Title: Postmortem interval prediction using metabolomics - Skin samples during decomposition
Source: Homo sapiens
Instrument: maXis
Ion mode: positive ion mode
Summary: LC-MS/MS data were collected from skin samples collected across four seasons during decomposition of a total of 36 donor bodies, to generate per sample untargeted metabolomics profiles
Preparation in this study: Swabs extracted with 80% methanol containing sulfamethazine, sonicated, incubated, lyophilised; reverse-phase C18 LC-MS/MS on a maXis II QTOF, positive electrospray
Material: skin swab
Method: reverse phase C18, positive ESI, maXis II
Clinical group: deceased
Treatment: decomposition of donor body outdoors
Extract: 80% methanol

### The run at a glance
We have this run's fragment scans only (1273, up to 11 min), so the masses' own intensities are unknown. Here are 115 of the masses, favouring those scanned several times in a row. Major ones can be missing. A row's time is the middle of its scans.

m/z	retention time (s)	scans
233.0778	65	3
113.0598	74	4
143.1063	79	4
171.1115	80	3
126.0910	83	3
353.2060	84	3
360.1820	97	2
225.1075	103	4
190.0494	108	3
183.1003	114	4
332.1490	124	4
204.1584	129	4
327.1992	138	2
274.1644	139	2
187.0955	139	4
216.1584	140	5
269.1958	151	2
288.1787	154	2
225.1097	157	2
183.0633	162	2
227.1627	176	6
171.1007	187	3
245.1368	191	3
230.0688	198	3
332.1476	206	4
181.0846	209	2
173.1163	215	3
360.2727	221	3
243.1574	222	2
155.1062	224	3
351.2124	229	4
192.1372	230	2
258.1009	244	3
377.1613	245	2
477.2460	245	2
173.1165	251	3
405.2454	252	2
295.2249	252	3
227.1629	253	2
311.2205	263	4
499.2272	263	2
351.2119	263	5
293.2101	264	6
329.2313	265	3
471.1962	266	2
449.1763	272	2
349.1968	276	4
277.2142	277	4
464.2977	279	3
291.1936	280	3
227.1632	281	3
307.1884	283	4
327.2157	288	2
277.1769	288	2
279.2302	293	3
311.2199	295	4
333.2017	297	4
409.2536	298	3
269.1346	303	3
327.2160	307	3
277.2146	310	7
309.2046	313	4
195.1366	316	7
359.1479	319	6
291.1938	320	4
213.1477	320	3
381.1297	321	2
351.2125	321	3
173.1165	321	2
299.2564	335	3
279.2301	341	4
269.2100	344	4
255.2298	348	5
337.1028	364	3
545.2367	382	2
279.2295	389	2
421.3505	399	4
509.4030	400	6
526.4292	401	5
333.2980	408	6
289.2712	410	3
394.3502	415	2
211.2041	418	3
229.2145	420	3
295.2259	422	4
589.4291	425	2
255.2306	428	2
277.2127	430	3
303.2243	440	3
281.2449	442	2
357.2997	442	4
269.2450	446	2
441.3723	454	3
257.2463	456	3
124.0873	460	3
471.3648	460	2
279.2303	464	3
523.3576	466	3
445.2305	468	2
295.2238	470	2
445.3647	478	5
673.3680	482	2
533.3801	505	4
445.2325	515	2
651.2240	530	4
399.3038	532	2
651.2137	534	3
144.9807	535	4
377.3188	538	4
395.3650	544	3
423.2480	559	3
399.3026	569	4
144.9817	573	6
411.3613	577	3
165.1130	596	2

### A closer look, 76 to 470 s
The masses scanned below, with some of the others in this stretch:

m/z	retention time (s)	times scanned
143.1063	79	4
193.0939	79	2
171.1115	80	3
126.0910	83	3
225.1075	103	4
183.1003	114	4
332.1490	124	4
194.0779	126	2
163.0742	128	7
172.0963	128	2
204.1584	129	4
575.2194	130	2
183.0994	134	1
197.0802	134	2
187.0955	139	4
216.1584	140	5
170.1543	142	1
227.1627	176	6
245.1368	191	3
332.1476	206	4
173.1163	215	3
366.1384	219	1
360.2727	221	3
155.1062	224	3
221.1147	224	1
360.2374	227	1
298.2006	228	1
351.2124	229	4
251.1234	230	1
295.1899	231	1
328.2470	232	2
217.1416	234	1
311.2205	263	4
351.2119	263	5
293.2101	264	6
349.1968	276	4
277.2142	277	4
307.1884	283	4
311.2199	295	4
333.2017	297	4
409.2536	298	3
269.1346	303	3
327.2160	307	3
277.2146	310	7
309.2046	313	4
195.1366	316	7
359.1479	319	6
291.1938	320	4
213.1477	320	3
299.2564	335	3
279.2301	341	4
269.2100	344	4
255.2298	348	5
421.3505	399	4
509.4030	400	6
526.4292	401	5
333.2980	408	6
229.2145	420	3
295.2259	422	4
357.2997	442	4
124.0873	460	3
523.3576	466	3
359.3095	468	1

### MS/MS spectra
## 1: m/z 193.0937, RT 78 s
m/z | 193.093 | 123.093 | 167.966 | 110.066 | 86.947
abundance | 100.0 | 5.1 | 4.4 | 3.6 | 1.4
Composition C8H14N2NaO2+; not identified further. Another ion of the same compound would help confirm this.

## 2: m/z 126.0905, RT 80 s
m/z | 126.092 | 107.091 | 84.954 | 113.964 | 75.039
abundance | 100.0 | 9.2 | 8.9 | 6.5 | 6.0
Best ion formula, uncertain: C7H12NO+. May be an in-source fragment.

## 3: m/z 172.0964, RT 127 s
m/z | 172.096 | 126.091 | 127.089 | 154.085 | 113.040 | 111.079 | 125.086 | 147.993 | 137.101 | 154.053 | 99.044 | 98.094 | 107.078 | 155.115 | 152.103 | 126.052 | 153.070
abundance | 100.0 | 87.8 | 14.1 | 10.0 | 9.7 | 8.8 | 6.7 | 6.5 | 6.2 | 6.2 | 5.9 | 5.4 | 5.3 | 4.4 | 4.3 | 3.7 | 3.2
Ion C8H14NO3+, likely [M+H]+ of C8H13NO3; structure open. This scan alone may not settle the call.
Peak formulas, by exact mass:
  99.044 C5H7O2+ (C3H7NO lost)
  111.079 C7H11O+ (CH3NO2 lost)
  126.091 C7H12NO+ (CH2O2 lost)
  154.085 C8H12NO2+ (H2O lost)
  172.096 C8H14NO3+ precursor

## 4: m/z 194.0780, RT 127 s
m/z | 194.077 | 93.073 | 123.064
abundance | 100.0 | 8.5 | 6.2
Comes out with scan 3, and the two masses fit one molecule, C8H13NO3, as [M+H]+ there and [M+Na]+ here. That would make the ion C8H13NNaO3+.

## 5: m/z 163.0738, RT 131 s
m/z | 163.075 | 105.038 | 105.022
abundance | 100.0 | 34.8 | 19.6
Best ion formula, uncertain: C10H11O2+. This scan alone may not settle the call.

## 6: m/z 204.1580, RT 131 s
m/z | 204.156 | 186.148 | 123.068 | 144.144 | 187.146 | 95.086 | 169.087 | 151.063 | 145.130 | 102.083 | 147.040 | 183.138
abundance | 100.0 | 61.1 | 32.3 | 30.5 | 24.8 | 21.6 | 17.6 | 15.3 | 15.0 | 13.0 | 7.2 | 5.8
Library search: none. No confident formula. Mass differences fit H2O to 186.148.

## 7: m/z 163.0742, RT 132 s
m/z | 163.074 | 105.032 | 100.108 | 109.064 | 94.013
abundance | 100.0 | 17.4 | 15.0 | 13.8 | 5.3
Composition C10H11O2+; not identified further. This scan alone may not settle the call.

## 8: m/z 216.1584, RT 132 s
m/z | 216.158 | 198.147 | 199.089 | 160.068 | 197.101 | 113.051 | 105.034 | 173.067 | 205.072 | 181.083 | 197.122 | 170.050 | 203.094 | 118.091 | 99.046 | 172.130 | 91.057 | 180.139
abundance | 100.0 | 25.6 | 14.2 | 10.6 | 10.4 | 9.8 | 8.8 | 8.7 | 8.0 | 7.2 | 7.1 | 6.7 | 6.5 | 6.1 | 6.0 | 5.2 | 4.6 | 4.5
Ion C11H22NO3+, likely [M+H]+ of C11H21NO3; structure open.

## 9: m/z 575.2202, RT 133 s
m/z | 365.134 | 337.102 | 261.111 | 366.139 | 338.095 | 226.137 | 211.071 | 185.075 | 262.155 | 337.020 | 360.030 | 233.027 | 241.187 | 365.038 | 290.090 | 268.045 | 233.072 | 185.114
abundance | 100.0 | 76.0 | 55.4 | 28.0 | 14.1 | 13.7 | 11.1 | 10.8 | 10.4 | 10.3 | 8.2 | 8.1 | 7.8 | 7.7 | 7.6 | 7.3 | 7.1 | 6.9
Best ion formula, uncertain: C31H36NaO9+. This scan alone may not settle the call.
Peak formulas, by exact mass:
  185.114 C8H18NaO3+
  211.071 C12H12NaO2+
  233.027 C6H10NaO8+
  337.102 C18H18NaO5+
  365.134 C20H22NaO5+

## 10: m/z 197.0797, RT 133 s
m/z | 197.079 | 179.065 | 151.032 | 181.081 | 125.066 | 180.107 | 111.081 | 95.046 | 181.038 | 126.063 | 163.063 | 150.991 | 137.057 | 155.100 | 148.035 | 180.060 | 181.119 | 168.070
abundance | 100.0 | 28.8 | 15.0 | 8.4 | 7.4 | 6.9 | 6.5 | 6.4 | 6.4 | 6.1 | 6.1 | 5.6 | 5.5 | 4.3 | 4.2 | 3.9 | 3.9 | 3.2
Best ion formula, uncertain: C10H13O4+. This scan alone may not settle the call.

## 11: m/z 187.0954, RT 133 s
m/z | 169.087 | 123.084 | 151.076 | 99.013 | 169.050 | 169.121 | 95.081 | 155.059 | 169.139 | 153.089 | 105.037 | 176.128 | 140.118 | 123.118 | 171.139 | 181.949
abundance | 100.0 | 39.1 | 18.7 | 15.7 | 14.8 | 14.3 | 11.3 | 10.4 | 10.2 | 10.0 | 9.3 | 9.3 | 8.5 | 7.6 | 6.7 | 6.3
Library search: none. No confident formula. Mass differences fit H2O to 169.087, 2 H2O to 151.076.

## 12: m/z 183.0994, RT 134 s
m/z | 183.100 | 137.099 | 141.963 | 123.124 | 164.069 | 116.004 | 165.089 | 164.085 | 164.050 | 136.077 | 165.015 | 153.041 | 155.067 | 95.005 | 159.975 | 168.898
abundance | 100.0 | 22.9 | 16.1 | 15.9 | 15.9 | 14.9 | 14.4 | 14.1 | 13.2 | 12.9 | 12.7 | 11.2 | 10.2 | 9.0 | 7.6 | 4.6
Best ion formula, uncertain: C10H15O3+. This scan alone may not settle the call.

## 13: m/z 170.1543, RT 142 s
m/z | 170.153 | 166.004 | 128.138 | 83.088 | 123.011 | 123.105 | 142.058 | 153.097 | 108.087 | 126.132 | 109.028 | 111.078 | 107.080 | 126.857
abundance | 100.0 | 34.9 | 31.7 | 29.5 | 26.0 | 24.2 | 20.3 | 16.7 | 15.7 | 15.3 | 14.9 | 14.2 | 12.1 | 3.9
Best ion formula, uncertain: C10H20NO+. May be an in-source fragment.

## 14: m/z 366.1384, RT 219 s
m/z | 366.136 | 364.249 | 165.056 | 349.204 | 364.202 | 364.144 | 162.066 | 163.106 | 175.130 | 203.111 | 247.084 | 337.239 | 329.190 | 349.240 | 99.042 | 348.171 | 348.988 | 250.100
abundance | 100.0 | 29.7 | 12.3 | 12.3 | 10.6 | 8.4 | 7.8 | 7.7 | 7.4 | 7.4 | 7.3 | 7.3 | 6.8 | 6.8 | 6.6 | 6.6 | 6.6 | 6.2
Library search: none. No confident formula. Fragments with one fitting formula: 163.106 C6H15N2O3+.

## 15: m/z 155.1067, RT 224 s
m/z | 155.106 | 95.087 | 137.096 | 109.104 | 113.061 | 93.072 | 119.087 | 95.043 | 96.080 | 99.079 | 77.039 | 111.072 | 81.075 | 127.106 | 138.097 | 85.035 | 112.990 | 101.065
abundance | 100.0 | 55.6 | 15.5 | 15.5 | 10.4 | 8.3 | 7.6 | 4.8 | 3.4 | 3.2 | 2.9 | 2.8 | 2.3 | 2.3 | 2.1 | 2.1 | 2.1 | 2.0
Ion C9H15O2+, likely [M+H]+ of C9H14O2; structure open. This scan alone may not settle the call.
Peak formulas, by exact mass:
  77.039 C6H5+
  95.087 C7H11+ (C2H4O2 lost)
  113.061 C6H9O2+ (C3H6 lost)
  119.087 C9H11+ (2 H2O lost)
  137.096 C9H13O+ (H2O lost)
  155.106 C9H15O2+ precursor

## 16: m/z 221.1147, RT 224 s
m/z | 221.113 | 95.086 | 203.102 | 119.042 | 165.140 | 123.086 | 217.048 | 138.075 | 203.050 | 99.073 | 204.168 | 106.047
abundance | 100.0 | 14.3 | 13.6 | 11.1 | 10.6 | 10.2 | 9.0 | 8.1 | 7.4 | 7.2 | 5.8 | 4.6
Composition C11H18NaO3+; not identified further. Another ion of the same compound would help confirm this.

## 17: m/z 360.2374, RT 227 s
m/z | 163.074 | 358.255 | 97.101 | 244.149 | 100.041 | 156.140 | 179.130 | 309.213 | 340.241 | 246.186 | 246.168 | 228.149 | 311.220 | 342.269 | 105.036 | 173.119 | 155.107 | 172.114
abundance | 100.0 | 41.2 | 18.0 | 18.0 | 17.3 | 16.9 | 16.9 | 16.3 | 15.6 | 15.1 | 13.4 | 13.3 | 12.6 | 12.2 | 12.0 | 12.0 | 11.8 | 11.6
Best ion formula, uncertain: C18H34NO6+. The call may need more than this one scan.
Peak formulas, by exact mass:
  97.101 C7H13+
  155.107 C9H15O2+
  163.074 C10H11O2+
  172.114 C12H14N+
  173.119 C9H17O3+
  246.168 C12H24NO4+
  246.186 C16H24NO+
Ranked candidates for C18H33NO6 [M+H]+:
  8% COC(=O)CCC(=O)OCCOCCN1C(C)(C)CC(O)CC1(C)C (in silico)
  4% COC(=O)CCC(=O)OC1CC(C)(C)N(OCC(C)(C)O)C(C)(C)C1
  88% other

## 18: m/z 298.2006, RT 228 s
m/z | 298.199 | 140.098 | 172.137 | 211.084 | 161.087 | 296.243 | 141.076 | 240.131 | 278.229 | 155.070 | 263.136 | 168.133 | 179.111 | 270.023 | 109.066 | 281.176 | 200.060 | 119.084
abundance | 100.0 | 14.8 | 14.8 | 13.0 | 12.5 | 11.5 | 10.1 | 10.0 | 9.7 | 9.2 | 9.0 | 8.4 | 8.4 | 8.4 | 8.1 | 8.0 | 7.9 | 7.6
Best ion formula, uncertain: C16H28NO4+. This scan alone may not settle the call.

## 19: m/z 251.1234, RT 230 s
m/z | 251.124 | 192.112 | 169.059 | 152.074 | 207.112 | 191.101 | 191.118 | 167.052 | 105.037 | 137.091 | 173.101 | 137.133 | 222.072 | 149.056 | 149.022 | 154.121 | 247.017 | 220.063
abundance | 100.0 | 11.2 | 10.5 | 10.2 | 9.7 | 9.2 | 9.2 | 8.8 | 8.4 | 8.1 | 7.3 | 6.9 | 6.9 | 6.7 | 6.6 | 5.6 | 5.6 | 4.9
Composition C12H20NaO4+; not identified further. Another ion of the same compound would help confirm this.

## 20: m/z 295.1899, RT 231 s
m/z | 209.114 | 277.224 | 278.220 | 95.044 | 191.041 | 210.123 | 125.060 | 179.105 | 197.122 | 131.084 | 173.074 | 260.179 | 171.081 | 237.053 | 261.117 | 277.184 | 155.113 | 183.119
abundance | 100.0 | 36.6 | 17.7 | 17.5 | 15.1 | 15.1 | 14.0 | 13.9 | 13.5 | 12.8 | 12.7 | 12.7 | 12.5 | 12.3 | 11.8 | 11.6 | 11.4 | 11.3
Best ion formula, uncertain: C17H27O4+. This scan alone may not settle the call.

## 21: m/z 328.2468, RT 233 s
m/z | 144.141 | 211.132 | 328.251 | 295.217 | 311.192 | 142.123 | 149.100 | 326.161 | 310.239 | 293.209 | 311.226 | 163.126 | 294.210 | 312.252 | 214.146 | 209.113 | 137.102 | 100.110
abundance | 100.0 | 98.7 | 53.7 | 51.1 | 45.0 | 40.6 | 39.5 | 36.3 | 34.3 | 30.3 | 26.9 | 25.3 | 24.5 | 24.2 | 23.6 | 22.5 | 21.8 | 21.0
Best ion formula, uncertain: C18H34NO4+. Much of the strong signal is not assigned to this ion.

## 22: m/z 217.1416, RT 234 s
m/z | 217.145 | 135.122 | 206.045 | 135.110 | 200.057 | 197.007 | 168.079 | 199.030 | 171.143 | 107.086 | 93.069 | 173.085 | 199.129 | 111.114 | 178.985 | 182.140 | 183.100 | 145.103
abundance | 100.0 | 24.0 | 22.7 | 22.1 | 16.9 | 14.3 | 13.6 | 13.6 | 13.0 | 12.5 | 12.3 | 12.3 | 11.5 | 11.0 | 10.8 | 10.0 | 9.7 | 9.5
Best ion formula, uncertain: C11H21O4+. This scan alone may not settle the call.

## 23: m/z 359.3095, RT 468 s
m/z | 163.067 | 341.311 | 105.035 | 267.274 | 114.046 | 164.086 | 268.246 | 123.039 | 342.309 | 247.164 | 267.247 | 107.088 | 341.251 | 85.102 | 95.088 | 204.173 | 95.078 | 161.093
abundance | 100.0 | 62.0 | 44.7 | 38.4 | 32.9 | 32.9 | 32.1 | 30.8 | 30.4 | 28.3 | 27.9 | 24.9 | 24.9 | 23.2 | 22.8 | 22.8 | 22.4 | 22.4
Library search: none. No confident formula. Mass differences fit C3H9NO2 to 268.246. Fragments with one fitting formula: 85.102 C6H13+.

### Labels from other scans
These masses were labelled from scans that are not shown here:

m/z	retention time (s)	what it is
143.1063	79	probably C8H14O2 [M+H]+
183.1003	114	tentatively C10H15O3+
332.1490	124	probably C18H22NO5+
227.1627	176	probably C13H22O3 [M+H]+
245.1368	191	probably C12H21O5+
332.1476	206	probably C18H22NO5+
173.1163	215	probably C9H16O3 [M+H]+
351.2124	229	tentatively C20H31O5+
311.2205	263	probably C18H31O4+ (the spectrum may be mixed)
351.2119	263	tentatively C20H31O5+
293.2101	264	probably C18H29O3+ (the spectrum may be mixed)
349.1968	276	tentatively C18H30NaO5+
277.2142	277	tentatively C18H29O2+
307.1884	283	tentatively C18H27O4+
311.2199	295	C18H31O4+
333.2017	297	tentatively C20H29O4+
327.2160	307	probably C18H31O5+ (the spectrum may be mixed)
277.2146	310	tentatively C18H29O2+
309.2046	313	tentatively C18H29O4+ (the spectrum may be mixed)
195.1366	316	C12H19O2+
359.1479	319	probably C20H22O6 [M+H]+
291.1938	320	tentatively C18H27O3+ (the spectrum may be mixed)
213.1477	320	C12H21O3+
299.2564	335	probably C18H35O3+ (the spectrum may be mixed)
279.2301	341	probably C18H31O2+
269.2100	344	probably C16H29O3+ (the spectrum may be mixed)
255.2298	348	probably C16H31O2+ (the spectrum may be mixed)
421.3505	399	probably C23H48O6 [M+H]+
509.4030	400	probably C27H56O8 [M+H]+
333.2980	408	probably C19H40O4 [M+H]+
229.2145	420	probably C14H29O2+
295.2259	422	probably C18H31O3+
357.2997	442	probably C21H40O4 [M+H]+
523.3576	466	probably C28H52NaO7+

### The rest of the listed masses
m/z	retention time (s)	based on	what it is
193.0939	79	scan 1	probably C8H14N2NaO2+
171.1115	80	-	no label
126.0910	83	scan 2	tentatively C7H12NO+
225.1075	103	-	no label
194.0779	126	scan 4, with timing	probably [M+Na]+ of the molecule that gives 172.0963 (C8H13NO3)
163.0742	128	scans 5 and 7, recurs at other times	tentatively C10H11O2+ (perhaps background, or a peak's tail)
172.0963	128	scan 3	probably C8H13NO3 [M+H]+
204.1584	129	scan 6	no label
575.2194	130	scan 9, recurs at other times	tentatively C31H36NaO9+ (perhaps background, or a peak's tail)
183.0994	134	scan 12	tentatively C10H15O3+
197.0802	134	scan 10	tentatively C10H13O4+
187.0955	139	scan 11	no label
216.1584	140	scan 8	probably C11H21NO3 [M+H]+
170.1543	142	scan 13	tentatively C10H20NO+
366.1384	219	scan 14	no label
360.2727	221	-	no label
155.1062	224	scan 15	probably C9H14O2 [M+H]+
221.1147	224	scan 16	probably C11H18NaO3+
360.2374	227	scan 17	tentatively C18H34NO6+
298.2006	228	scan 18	tentatively C16H28NO4+
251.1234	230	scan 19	probably C12H20NaO4+
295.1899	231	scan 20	tentatively C17H27O4+
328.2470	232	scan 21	tentatively C18H34NO4+ (the spectrum may be mixed)
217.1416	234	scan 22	tentatively C11H21O4+
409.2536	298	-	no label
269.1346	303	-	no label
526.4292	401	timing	probably [M+NH4]+ of the molecule that gives 509.4030 (C27H56O8)
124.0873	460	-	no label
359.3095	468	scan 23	no label

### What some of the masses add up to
- At 128 s, 2 masses probably come from one molecule, C8H13NO3: 172.0963 [M+H]+ and 194.0779 [M+Na]+.
- At 400 s, 2 masses probably come from one molecule, C27H56O8: 509.4030 [M+H]+ and 526.4292 [M+NH4]+.